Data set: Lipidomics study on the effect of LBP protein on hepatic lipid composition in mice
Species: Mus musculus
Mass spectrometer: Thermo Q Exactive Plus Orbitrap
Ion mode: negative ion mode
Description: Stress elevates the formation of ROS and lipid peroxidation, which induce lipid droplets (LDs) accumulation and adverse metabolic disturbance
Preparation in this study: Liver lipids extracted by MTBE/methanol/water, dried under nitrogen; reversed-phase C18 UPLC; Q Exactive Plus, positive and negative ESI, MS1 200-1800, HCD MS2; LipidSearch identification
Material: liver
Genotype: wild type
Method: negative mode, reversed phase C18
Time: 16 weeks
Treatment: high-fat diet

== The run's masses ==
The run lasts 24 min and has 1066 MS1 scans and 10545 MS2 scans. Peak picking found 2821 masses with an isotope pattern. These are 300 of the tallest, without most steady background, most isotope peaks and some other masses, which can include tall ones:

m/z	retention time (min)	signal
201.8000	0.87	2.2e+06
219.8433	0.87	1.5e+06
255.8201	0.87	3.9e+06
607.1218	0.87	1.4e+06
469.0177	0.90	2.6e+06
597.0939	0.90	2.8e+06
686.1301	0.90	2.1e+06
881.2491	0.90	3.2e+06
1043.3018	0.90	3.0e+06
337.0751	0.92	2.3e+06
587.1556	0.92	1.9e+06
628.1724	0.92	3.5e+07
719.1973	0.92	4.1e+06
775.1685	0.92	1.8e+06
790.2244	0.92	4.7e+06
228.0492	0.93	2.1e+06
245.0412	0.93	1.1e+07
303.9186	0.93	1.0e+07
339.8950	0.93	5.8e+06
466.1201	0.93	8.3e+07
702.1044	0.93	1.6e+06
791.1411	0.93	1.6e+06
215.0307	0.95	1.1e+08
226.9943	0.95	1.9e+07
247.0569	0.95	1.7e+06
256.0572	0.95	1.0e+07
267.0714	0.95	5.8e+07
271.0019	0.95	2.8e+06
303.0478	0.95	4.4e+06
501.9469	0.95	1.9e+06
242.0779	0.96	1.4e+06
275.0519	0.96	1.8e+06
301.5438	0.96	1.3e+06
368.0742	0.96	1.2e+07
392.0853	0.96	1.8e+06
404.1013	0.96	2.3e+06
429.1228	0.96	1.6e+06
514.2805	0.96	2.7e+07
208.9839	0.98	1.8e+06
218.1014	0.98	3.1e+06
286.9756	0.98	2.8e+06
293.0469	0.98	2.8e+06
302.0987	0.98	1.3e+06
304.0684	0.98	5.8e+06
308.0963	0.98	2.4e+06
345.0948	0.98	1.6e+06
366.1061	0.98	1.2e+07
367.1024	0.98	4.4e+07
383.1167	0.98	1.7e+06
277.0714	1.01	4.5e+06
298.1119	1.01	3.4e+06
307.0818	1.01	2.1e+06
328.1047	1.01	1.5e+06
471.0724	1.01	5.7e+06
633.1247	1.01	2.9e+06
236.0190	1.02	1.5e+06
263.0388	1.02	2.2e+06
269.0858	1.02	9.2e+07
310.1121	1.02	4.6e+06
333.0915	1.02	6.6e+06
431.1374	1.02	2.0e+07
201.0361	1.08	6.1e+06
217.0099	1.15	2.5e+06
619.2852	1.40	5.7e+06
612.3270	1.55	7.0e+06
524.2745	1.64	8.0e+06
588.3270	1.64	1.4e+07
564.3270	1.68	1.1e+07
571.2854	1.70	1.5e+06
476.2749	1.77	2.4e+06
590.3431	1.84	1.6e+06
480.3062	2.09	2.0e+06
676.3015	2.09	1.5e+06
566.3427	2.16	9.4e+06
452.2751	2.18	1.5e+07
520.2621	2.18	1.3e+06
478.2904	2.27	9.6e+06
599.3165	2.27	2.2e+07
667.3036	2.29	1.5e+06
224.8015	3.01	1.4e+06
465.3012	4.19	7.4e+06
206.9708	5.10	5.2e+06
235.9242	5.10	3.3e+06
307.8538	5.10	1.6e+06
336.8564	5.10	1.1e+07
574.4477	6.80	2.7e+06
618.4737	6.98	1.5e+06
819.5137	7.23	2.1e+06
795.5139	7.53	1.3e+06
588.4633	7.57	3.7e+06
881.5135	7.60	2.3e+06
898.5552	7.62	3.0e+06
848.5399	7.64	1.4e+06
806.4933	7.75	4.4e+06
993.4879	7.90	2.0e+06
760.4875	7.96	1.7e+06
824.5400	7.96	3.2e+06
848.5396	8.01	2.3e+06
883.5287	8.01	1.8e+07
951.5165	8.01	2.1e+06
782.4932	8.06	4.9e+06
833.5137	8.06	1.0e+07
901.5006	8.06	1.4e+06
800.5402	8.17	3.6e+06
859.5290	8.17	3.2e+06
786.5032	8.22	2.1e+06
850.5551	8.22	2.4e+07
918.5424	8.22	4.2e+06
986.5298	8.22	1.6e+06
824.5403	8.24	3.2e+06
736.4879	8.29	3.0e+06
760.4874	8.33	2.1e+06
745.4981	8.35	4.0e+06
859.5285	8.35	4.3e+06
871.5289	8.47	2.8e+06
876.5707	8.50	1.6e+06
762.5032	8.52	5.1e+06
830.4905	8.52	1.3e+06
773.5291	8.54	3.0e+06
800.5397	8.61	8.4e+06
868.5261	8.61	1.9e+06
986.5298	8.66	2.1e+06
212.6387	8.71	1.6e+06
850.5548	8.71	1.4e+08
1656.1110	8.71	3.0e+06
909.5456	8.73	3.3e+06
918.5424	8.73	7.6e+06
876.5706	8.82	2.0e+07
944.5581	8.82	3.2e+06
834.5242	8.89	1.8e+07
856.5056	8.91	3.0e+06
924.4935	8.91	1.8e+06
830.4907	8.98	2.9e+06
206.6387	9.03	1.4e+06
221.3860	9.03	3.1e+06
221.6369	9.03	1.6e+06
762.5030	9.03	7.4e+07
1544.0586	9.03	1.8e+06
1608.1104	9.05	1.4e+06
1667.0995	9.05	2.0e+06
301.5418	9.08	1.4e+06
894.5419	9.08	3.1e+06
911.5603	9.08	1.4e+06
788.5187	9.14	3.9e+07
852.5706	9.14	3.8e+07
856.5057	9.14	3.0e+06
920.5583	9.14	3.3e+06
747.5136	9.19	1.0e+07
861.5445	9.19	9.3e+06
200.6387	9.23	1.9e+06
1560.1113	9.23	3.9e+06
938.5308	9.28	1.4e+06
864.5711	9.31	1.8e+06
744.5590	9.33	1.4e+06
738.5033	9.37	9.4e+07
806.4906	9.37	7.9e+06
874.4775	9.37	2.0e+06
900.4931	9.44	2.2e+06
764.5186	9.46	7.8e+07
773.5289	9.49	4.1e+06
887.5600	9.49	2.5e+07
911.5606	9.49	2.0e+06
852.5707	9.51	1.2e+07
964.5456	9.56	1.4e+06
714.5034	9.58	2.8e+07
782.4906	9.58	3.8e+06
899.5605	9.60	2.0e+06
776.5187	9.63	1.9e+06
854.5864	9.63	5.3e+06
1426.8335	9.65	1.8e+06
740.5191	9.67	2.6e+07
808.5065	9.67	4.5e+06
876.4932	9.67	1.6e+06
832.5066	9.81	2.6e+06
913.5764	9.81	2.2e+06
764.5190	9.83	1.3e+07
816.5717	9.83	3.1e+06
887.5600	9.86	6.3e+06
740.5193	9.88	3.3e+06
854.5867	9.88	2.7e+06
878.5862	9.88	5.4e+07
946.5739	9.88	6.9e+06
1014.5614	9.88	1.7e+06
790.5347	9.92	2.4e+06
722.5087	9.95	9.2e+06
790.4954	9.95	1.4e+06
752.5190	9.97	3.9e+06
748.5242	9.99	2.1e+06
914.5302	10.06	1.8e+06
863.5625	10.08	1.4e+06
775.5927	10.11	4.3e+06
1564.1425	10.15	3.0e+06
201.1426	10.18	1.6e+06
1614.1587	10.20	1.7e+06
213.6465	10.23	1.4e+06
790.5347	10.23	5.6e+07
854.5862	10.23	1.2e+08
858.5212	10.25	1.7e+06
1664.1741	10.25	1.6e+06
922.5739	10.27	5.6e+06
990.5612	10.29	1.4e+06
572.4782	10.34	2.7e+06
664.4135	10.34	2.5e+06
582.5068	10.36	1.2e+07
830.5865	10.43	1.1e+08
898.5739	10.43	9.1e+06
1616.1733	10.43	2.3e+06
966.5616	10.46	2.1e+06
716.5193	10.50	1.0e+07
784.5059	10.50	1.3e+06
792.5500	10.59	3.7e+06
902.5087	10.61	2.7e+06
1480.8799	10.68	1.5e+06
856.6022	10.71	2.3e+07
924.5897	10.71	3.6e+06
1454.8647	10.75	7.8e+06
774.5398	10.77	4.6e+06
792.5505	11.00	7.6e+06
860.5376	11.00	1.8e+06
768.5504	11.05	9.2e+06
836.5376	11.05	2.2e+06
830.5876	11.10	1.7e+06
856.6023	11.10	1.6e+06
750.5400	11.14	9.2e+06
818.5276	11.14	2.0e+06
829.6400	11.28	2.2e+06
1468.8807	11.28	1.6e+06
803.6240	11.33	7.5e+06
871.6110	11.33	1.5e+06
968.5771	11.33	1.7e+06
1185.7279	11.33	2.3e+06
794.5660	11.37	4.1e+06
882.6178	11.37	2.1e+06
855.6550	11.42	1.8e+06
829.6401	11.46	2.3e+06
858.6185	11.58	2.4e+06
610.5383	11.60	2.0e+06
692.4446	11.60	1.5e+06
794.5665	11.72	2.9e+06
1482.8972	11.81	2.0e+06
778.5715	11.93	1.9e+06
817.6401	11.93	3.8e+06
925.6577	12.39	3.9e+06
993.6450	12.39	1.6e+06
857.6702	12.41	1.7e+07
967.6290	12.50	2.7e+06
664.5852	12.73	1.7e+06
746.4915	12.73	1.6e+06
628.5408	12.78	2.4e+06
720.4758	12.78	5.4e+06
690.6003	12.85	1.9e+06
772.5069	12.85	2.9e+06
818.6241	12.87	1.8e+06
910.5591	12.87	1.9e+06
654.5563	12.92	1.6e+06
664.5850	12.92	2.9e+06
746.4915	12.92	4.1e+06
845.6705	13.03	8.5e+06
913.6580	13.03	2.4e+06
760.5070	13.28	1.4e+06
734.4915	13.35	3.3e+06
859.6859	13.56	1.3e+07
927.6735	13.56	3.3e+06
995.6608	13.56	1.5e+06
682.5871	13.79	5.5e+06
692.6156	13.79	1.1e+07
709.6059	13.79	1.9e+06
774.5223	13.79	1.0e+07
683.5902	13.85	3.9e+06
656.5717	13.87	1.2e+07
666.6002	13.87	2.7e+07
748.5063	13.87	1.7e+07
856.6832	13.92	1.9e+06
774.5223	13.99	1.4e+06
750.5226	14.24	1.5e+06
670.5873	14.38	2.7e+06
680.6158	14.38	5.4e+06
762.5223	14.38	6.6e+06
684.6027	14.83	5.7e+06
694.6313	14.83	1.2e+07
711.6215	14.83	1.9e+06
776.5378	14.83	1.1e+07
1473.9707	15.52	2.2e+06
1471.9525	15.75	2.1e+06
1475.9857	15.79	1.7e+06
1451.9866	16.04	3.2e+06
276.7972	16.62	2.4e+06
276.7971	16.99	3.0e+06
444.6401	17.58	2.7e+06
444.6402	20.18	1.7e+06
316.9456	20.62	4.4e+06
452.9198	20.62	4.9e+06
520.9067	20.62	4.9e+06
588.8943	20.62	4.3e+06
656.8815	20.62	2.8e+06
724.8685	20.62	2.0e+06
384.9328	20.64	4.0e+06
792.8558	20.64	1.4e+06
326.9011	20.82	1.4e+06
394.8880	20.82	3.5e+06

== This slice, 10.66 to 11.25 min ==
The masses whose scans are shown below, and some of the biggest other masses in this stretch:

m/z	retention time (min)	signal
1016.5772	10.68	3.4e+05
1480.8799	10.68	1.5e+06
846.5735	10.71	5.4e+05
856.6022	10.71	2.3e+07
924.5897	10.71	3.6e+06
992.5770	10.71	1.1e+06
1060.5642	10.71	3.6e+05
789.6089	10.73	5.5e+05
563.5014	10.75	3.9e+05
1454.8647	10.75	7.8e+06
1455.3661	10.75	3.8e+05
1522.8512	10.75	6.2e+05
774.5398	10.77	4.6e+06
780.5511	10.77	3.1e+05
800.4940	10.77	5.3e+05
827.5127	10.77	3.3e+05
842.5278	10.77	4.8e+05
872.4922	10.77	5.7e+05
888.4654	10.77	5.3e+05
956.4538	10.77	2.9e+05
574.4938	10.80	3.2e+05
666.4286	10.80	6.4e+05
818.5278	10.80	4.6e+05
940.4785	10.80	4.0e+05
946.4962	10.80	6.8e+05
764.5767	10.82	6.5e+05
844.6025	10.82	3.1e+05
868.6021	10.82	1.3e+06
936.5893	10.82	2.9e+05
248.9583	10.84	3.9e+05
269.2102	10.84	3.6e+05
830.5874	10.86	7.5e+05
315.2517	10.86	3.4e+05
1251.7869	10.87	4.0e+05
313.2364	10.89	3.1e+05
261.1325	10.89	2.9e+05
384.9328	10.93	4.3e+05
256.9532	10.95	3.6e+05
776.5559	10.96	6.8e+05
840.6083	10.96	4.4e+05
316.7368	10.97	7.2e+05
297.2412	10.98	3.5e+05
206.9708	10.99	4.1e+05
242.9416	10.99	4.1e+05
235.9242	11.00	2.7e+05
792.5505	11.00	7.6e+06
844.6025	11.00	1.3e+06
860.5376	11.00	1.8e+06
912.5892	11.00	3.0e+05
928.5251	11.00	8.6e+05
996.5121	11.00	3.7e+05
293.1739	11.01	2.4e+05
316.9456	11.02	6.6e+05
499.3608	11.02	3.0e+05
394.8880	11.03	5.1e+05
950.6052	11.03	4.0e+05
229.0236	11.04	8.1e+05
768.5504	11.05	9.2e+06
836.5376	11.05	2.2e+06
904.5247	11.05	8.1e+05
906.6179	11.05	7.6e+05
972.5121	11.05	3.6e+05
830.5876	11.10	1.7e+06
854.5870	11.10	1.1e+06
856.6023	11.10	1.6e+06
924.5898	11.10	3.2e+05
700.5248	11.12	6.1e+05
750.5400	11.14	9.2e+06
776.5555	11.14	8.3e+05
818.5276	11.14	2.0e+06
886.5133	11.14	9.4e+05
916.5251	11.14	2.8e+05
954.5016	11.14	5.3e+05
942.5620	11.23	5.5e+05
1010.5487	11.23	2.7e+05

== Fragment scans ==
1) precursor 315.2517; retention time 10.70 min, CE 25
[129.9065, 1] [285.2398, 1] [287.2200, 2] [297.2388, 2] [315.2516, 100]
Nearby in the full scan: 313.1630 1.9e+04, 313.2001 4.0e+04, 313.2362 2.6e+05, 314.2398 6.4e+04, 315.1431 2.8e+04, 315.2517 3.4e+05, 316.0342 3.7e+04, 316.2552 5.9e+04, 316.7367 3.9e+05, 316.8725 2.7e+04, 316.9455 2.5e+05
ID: Ion C18H35O4-, likely [M-H]- of C18H36O4; structure open.

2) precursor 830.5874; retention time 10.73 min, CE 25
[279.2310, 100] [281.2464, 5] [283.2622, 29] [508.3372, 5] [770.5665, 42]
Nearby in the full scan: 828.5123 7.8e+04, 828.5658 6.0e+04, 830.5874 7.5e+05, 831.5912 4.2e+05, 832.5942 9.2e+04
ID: phosphatidylcholine; PC 18:0_18:2; C44H84NO8P; [M+HCOO]-.
Peaks: 279.2310 = C18H31O2-; 281.2464 = C18H33O2-; 283.2622 = C18H35O2-; 508.3372 = C25H51NO7P-; 770.5665 = C43H81NO8P- (C2H4O2 lost)

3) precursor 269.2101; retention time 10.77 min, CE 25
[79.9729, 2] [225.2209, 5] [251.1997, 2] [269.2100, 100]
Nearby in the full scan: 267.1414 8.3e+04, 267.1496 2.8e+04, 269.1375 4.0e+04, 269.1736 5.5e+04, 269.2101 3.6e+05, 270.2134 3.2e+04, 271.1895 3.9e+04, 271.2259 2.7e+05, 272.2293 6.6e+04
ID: Ion formula probably C16H29O3-. A better scan would help confirm this.
Peaks: 225.2209 = C15H29O- (CO2 lost); 251.1997 = C16H27O2- (H2O lost); 269.2100 = C16H29O3- (precursor)
Possible structures for C16H30O3 [M-H]- (probability): 3-oxopalmitic acid, CCCCCCCCCCCCCC(=O)CC(=O)O 16%; something else 84%

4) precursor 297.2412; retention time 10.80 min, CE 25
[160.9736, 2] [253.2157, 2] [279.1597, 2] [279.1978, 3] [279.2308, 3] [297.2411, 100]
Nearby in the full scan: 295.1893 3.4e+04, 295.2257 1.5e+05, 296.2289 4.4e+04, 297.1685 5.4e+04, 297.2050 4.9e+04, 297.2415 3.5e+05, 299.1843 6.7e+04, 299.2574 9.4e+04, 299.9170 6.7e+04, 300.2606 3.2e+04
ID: The ion is C18H33O3-.

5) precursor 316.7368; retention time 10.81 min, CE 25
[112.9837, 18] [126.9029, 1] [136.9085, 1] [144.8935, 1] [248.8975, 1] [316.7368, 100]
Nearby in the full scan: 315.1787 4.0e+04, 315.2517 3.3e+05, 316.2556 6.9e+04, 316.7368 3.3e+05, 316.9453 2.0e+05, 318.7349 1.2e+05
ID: Likely inorganic or metal-containing ion.

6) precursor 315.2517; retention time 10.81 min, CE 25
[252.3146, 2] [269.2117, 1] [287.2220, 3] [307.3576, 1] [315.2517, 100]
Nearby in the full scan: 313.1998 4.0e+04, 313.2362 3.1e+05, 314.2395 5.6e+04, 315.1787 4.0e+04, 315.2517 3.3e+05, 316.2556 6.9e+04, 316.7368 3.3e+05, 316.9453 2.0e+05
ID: Ion formula probably C18H35O4-.

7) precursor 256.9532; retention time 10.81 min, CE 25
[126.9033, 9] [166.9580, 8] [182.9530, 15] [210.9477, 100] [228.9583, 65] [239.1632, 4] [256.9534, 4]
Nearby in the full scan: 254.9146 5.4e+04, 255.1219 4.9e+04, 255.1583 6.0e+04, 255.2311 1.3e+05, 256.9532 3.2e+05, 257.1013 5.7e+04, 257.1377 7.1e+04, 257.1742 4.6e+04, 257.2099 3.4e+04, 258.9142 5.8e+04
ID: Likely inorganic or metal-containing ion.

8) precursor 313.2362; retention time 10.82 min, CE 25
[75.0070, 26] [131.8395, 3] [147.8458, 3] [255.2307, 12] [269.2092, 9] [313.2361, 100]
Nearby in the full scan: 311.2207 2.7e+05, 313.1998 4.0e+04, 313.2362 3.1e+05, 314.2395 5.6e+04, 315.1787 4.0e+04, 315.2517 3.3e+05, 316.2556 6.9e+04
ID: Ion C18H33O4-, likely [M-H]- of C18H34O4; structure open.

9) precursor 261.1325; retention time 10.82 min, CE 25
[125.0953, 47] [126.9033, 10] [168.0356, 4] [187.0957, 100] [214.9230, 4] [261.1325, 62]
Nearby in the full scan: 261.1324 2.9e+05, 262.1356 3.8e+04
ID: The ion is C12H21O6-. Class: Hydroxy acids and derivatives. A better scan would help confirm this.
Peaks: 125.0953 = C8H13O- (C4H8O5 lost); 187.0957 = C9H15O4- (C3H6O2 lost); 261.1325 = C12H21O6- (precursor)

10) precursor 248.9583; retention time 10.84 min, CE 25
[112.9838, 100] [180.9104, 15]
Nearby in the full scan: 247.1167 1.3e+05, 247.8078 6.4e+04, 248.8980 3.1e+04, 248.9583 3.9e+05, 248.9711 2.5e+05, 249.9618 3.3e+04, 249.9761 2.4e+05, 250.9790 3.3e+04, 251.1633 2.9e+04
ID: Likely inorganic or metal-containing ion. A better scan would help confirm this.

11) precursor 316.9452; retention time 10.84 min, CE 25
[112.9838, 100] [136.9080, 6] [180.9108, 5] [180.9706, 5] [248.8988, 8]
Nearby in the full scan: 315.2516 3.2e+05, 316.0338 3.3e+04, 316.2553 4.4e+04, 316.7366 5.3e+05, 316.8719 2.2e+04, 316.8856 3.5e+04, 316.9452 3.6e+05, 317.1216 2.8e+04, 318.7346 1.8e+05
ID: Likely inorganic or metal-containing ion. The spectrum may be mixed.

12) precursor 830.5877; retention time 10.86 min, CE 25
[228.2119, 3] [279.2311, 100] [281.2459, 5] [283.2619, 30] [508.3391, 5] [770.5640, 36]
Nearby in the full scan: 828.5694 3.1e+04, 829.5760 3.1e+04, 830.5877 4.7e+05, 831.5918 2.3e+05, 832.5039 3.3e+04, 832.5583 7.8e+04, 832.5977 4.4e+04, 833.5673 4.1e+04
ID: phosphatidylcholine; PC 18:0_18:2; C44H84NO8P; [M+HCOO]-.
Peaks: 279.2311 = C18H31O2-; 281.2459 = C18H33O2-; 283.2619 = C18H35O2-; 770.5640 = C43H81NO8P- (C2H4O2 lost)

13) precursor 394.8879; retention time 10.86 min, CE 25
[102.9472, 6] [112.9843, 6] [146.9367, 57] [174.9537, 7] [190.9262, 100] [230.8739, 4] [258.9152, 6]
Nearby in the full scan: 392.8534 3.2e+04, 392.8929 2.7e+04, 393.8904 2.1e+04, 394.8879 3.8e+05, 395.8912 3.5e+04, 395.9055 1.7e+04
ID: Likely inorganic or metal-containing ion.

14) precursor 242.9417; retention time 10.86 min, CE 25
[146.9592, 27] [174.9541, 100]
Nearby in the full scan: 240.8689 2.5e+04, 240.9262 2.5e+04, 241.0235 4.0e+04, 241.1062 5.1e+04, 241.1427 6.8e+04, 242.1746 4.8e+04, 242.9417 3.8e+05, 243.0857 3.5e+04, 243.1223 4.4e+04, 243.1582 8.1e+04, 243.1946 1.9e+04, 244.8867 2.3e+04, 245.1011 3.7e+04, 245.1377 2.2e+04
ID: Likely inorganic or metal-containing ion. A better scan would help confirm this.

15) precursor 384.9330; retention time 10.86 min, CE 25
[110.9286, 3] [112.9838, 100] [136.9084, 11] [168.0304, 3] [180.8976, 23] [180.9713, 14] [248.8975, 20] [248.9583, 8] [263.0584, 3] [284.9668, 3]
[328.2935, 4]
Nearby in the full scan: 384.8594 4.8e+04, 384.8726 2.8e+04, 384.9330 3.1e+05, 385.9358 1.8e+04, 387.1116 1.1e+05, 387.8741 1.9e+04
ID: Likely inorganic or metal-containing ion.

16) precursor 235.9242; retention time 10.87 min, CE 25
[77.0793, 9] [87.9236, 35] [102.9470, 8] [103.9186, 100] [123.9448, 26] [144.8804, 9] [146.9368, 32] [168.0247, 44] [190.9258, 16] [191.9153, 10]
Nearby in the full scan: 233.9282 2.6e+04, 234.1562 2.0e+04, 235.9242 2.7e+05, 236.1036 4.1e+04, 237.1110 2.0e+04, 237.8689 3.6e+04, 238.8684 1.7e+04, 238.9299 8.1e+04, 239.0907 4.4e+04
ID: Likely inorganic or metal-containing ion.

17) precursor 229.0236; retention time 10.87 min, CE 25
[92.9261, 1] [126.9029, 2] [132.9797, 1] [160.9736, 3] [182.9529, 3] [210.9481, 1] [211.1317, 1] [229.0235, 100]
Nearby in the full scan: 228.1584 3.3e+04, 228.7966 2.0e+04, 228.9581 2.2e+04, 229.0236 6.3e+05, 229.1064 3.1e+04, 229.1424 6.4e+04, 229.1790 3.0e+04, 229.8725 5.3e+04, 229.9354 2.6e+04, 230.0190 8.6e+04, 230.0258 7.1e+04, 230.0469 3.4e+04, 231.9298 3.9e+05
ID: Likely inorganic or metal-containing ion.

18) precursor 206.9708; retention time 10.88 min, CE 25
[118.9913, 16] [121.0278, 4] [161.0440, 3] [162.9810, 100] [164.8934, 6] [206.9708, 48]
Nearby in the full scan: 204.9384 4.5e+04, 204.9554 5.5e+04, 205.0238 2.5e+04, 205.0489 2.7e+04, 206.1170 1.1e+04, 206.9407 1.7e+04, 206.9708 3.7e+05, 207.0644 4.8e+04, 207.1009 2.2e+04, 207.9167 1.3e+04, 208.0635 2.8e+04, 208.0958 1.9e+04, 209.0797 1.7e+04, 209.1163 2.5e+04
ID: Likely inorganic or metal-containing ion. A better scan would help confirm this.

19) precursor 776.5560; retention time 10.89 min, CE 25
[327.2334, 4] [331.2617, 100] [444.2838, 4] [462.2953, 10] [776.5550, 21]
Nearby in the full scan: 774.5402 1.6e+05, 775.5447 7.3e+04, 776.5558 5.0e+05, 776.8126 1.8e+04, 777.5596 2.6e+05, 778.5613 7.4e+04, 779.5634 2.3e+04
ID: Ion C45H79NO7P-, likely [M-H]- of C45H80NO7P; structure open. Class: Glycerophospholipids.
Peaks: 331.2617 = C22H35O2-; 444.2838 = C23H43NO5P-; 462.2953 = C23H45NO6P-; 776.5550 = C45H79NO7P- (precursor)

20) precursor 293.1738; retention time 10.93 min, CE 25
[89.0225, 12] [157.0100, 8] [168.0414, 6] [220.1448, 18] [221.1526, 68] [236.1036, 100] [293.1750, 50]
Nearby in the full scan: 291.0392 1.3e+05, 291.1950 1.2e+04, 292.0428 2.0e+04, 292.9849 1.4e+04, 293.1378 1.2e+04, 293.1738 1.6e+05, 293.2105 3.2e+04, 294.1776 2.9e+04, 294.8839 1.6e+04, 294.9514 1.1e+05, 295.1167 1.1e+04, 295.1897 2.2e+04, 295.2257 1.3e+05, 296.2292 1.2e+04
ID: The ion is C17H25O4-.
Peaks: 220.1448 = C14H20O2-•; 221.1526 = C14H21O2- (C3H4O2 lost); 236.1036 = C13H16O4-•; 293.1750 = C17H25O4- (precursor)

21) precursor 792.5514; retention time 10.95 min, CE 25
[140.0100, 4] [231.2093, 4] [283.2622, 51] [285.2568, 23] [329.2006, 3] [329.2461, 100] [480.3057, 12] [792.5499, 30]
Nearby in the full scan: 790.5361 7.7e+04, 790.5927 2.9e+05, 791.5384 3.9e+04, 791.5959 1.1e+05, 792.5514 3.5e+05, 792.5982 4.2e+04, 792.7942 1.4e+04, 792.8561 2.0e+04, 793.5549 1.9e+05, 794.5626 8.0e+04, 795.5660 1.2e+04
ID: Lipid: PE 18:0_22:5 (C45H80NO8P, [M-H]-).
Peaks: 140.0100 = C2H7NO4P-; 231.2093 = C17H27-; 283.2622 = C18H35O2-; 285.2568 = C21H33-; 329.2461 = C22H33O2-; 480.3057 = C23H47NO7P-; 792.5499 = C45H79NO8P- (precursor)

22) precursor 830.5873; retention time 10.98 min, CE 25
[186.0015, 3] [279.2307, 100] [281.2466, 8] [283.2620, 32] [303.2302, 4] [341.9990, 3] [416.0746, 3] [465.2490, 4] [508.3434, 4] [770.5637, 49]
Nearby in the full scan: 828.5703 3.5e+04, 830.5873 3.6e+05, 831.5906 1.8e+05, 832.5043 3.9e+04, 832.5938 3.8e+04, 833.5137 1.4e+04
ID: PC 18:0_18:2, C44H84NO8P, [M+HCOO]-; phosphatidylcholine by its class-specific fragments.
Peaks: 279.2307 = C18H31O2-; 281.2466 = C18H33O2-; 283.2620 = C18H35O2-; 770.5637 = C43H81NO8P- (C2H4O2 lost)

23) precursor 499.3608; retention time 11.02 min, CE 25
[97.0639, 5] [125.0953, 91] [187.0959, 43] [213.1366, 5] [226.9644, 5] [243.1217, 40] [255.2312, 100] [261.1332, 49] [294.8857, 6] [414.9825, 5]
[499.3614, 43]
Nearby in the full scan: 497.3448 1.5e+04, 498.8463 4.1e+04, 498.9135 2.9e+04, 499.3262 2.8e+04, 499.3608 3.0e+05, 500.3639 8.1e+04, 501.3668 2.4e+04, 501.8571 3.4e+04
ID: The ion is C28H51O7-. Class: Glycerolipids.
Peaks: 125.0953 = C8H13O-; 187.0959 = C9H15O4-; 243.1217 = C12H19O5-; 255.2312 = C16H31O2-; 261.1332 = C12H21O6-; 499.3614 = C28H51O7- (precursor)

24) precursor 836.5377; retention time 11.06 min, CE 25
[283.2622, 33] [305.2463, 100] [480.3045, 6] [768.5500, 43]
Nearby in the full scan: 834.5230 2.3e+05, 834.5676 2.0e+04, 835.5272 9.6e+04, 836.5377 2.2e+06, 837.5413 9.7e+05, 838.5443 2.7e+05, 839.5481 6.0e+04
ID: Likely the lipid PE 38:3 (C43H80NO8P, [M-H+HCOONa]-). This ion alone may not settle the call.
Peaks: 283.2622 = C18H35O2-; 305.2463 = C20H33O2-; 768.5500 = C43H79NO8P- (CHNaO2 lost)

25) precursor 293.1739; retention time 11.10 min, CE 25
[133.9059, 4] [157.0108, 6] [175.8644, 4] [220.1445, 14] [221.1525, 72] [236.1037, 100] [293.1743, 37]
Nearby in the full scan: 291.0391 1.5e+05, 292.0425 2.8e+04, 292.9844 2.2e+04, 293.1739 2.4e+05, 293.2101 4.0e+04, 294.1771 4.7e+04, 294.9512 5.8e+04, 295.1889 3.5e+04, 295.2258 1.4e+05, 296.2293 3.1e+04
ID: The ion is C17H25O4-.
Peaks: 220.1445 = C14H20O2-•; 221.1525 = C14H21O2- (C3H4O2 lost); 236.1037 = C13H16O4-•; 293.1743 = C17H25O4- (precursor)

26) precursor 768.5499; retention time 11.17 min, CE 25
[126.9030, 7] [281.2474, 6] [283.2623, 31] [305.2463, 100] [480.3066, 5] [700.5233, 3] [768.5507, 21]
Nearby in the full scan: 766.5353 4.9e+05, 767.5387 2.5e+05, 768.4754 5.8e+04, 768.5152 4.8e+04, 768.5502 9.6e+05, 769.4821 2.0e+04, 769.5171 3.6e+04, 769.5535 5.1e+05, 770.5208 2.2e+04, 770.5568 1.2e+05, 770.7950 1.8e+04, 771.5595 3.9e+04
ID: Comes out with scan 24, and together they fit one molecule, C43H80NO8P, as [M-H+HCOONa]- there and [M-H]- here. phosphatidylethanolamine; PE 18:0_20:3; C43H80NO8P; [M-H]-.
Peaks: 281.2474 = C18H33O2-; 283.2623 = C18H35O2-; 305.2463 = C20H33O2-; 480.3066 = C23H47NO7P-; 768.5507 = C43H79NO8P- (precursor)

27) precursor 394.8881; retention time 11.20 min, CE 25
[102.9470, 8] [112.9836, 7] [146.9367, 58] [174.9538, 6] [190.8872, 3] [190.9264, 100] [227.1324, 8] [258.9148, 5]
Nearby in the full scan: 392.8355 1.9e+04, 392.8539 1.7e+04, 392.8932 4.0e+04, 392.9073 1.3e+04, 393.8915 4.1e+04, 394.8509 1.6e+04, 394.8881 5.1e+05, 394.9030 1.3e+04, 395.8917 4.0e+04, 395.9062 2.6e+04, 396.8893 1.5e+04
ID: Likely inorganic or metal-containing ion.

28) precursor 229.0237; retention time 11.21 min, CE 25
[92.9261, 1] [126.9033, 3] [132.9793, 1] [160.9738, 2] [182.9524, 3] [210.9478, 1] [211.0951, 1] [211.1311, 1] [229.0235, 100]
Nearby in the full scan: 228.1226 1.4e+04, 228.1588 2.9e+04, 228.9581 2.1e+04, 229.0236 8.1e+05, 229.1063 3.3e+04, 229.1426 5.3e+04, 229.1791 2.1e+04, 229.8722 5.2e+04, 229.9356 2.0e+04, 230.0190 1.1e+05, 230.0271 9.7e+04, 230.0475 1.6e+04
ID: Likely inorganic or metal-containing ion.

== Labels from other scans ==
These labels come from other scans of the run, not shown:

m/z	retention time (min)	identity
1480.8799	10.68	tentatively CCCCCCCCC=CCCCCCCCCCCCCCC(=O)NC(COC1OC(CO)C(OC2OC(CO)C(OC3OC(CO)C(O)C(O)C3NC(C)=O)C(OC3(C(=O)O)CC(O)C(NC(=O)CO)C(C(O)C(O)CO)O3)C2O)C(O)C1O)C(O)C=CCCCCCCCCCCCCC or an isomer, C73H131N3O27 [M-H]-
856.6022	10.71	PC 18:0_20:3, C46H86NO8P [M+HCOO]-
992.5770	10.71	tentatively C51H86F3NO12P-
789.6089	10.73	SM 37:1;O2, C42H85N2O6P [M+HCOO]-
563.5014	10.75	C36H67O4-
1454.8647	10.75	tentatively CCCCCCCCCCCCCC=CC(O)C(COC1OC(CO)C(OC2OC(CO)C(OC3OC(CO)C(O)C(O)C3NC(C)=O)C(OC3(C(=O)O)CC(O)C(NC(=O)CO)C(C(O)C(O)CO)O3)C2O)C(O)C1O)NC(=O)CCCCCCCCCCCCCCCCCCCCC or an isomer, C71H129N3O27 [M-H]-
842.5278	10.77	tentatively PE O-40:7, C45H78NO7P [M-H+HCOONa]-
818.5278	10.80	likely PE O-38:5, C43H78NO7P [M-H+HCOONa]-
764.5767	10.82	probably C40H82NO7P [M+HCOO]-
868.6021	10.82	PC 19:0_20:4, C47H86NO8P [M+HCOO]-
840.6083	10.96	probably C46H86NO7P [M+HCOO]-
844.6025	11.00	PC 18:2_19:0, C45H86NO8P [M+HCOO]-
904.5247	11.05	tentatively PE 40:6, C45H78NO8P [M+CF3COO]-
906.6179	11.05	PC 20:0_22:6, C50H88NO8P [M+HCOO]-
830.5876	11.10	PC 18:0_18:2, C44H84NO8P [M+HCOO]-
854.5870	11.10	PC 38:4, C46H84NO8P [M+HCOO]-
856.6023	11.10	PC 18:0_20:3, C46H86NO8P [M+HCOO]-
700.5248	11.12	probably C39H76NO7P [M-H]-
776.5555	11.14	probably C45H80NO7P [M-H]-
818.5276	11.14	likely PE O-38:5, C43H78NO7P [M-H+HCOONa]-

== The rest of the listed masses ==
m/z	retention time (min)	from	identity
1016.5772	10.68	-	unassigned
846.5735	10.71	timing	probably [M+Cl]- of the molecule that gives 856.6022 (PC 18:0_20:3)
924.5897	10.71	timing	probably [M+HCOO+HCOONa]- of the molecule that gives 856.6022 (PC 18:0_20:3)
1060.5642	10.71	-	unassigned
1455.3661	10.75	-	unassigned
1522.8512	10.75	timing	probably [M-H+HCOONa]- of the molecule that gives 1454.8647 (C71H129N3O27)
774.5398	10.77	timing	probably [M-H]- of the molecule that gives 842.5278 (tentatively PE O-40:7)
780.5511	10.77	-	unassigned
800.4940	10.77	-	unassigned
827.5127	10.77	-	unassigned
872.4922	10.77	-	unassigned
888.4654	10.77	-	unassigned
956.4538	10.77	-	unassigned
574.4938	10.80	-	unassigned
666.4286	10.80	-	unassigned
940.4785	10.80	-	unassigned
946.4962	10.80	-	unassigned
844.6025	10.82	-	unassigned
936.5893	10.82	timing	probably [M+HCOO+HCOONa]- of the molecule that gives 868.6021 (PC 19:0_20:4)
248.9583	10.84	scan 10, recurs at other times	probably an inorganic or metal-containing ion (perhaps background, or a peak's tail)
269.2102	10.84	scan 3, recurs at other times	tentatively C16H29O3- (perhaps background, or a peak's tail)
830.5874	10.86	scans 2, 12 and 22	PC 18:0_18:2, C44H84NO8P [M+HCOO]-
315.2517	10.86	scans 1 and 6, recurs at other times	probably C18H36O4 [M-H]- (perhaps background, or a peak's tail)
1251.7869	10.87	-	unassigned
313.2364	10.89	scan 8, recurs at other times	probably C18H34O4 [M-H]- (perhaps background, or a peak's tail)
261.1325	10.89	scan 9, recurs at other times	probably C12H21O6- (perhaps background, or a peak's tail)
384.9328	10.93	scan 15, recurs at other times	probably an inorganic or metal-containing ion (perhaps background, or a peak's tail)
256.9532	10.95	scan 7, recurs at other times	probably an inorganic or metal-containing ion (perhaps background, or a peak's tail)
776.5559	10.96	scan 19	probably C45H80NO7P [M-H]-
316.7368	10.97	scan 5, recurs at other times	probably an inorganic or metal-containing ion (perhaps background, or a peak's tail)
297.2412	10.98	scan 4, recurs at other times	probably C18H33O3- (perhaps background, or a peak's tail)
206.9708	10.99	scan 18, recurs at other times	probably an inorganic or metal-containing ion (perhaps background, or a peak's tail)
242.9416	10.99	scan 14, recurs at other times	probably an inorganic or metal-containing ion (perhaps background, or a peak's tail)
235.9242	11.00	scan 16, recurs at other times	probably an inorganic or metal-containing ion (perhaps background, or a peak's tail)
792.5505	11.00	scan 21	PE 18:0_22:5, C45H80NO8P [M-H]-
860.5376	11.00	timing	probably [M-H+HCOONa]- of the molecule that gives 792.5505 (PE 18:0_22:5)
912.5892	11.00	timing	probably [M+HCOO+HCOONa]- of the molecule that gives 844.6025 (PC 18:2_19:0)
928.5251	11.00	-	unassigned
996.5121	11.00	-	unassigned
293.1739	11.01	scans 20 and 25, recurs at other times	C17H25O4- (perhaps background, or a peak's tail)
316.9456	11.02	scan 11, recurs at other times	probably an inorganic or metal-containing ion (perhaps background, or a peak's tail)
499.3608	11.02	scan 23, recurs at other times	C28H51O7- (perhaps background, or a peak's tail)
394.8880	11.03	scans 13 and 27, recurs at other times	probably an inorganic or metal-containing ion (perhaps background, or a peak's tail)
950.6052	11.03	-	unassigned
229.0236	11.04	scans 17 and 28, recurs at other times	probably an inorganic or metal-containing ion (perhaps background, or a peak's tail)
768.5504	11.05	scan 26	PE 18:0_20:3, C43H80NO8P [M-H]-
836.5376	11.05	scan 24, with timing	probably [M-H+HCOONa]- of the molecule that gives 768.5504 (PE 18:0_20:3)
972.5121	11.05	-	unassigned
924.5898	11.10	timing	probably [M+HCOO+HCOONa]- of the molecule that gives 856.6023 (PC 18:0_20:3)
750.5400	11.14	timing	probably [M-H]- of the molecule that gives 818.5276 (likely PE O-38:5)
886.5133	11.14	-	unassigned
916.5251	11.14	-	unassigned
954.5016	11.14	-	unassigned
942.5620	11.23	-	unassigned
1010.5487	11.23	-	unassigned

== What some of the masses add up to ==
- At 10.71 min, 3 masses probably come from one molecule, PC 18:0_20:3 (C46H86NO8P): 856.6022 [M+HCOO]-, 846.5735 [M+Cl]- and 924.5897 [M+HCOO+HCOONa]-.
- At 10.75 min, 2 masses probably come from one molecule, tentatively CCCCCCCCCCCCCC=CC(O)C(COC1OC(CO)C(OC2OC(CO)C(OC3OC(CO)C(O)C(O)C3NC(C)=O)C(OC3(C(=O)O)CC(O)C(NC(=O)CO)C(C(O)C(O)CO)O3)C2O)C(O)C1O)NC(=O)CCCCCCCCCCCCCCCCCCCCC or an isomer (C71H129N3O27): 1454.8647 [M-H]- and 1522.8512 [M-H+HCOONa]-.
- At 10.77 min, 2 masses probably come from one molecule, tentatively PE O-40:7 (C45H78NO7P): 842.5278 [M-H+HCOONa]- and 774.5398 [M-H]-.
- At 10.82 min, 2 masses probably come from one molecule, PC 19:0_20:4 (C47H86NO8P): 868.6021 [M+HCOO]- and 936.5893 [M+HCOO+HCOONa]-.
- At 11.00 min, 2 masses probably come from one molecule, PE 18:0_22:5 (C45H80NO8P): 792.5505 [M-H]- and 860.5376 [M-H+HCOONa]-.
- At 11.00 min, 2 masses probably come from one molecule, PC 18:2_19:0 (C45H86NO8P): 844.6025 [M+HCOO]- and 912.5892 [M+HCOO+HCOONa]-.
- At 11.05 min, 2 masses probably come from one molecule, PE 18:0_20:3 (C43H80NO8P): 768.5504 [M-H]- and 836.5376 [M-H+HCOONa]-.
- At 11.10 min, 2 masses probably come from one molecule, PC 18:0_20:3 (C46H86NO8P): 856.6023 [M+HCOO]- and 924.5898 [M+HCOO+HCOONa]-.
- At 11.14 min, 2 masses probably come from one molecule, likely PE O-38:5 (C43H78NO7P): 818.5276 [M-H+HCOONa]- and 750.5400 [M-H]-.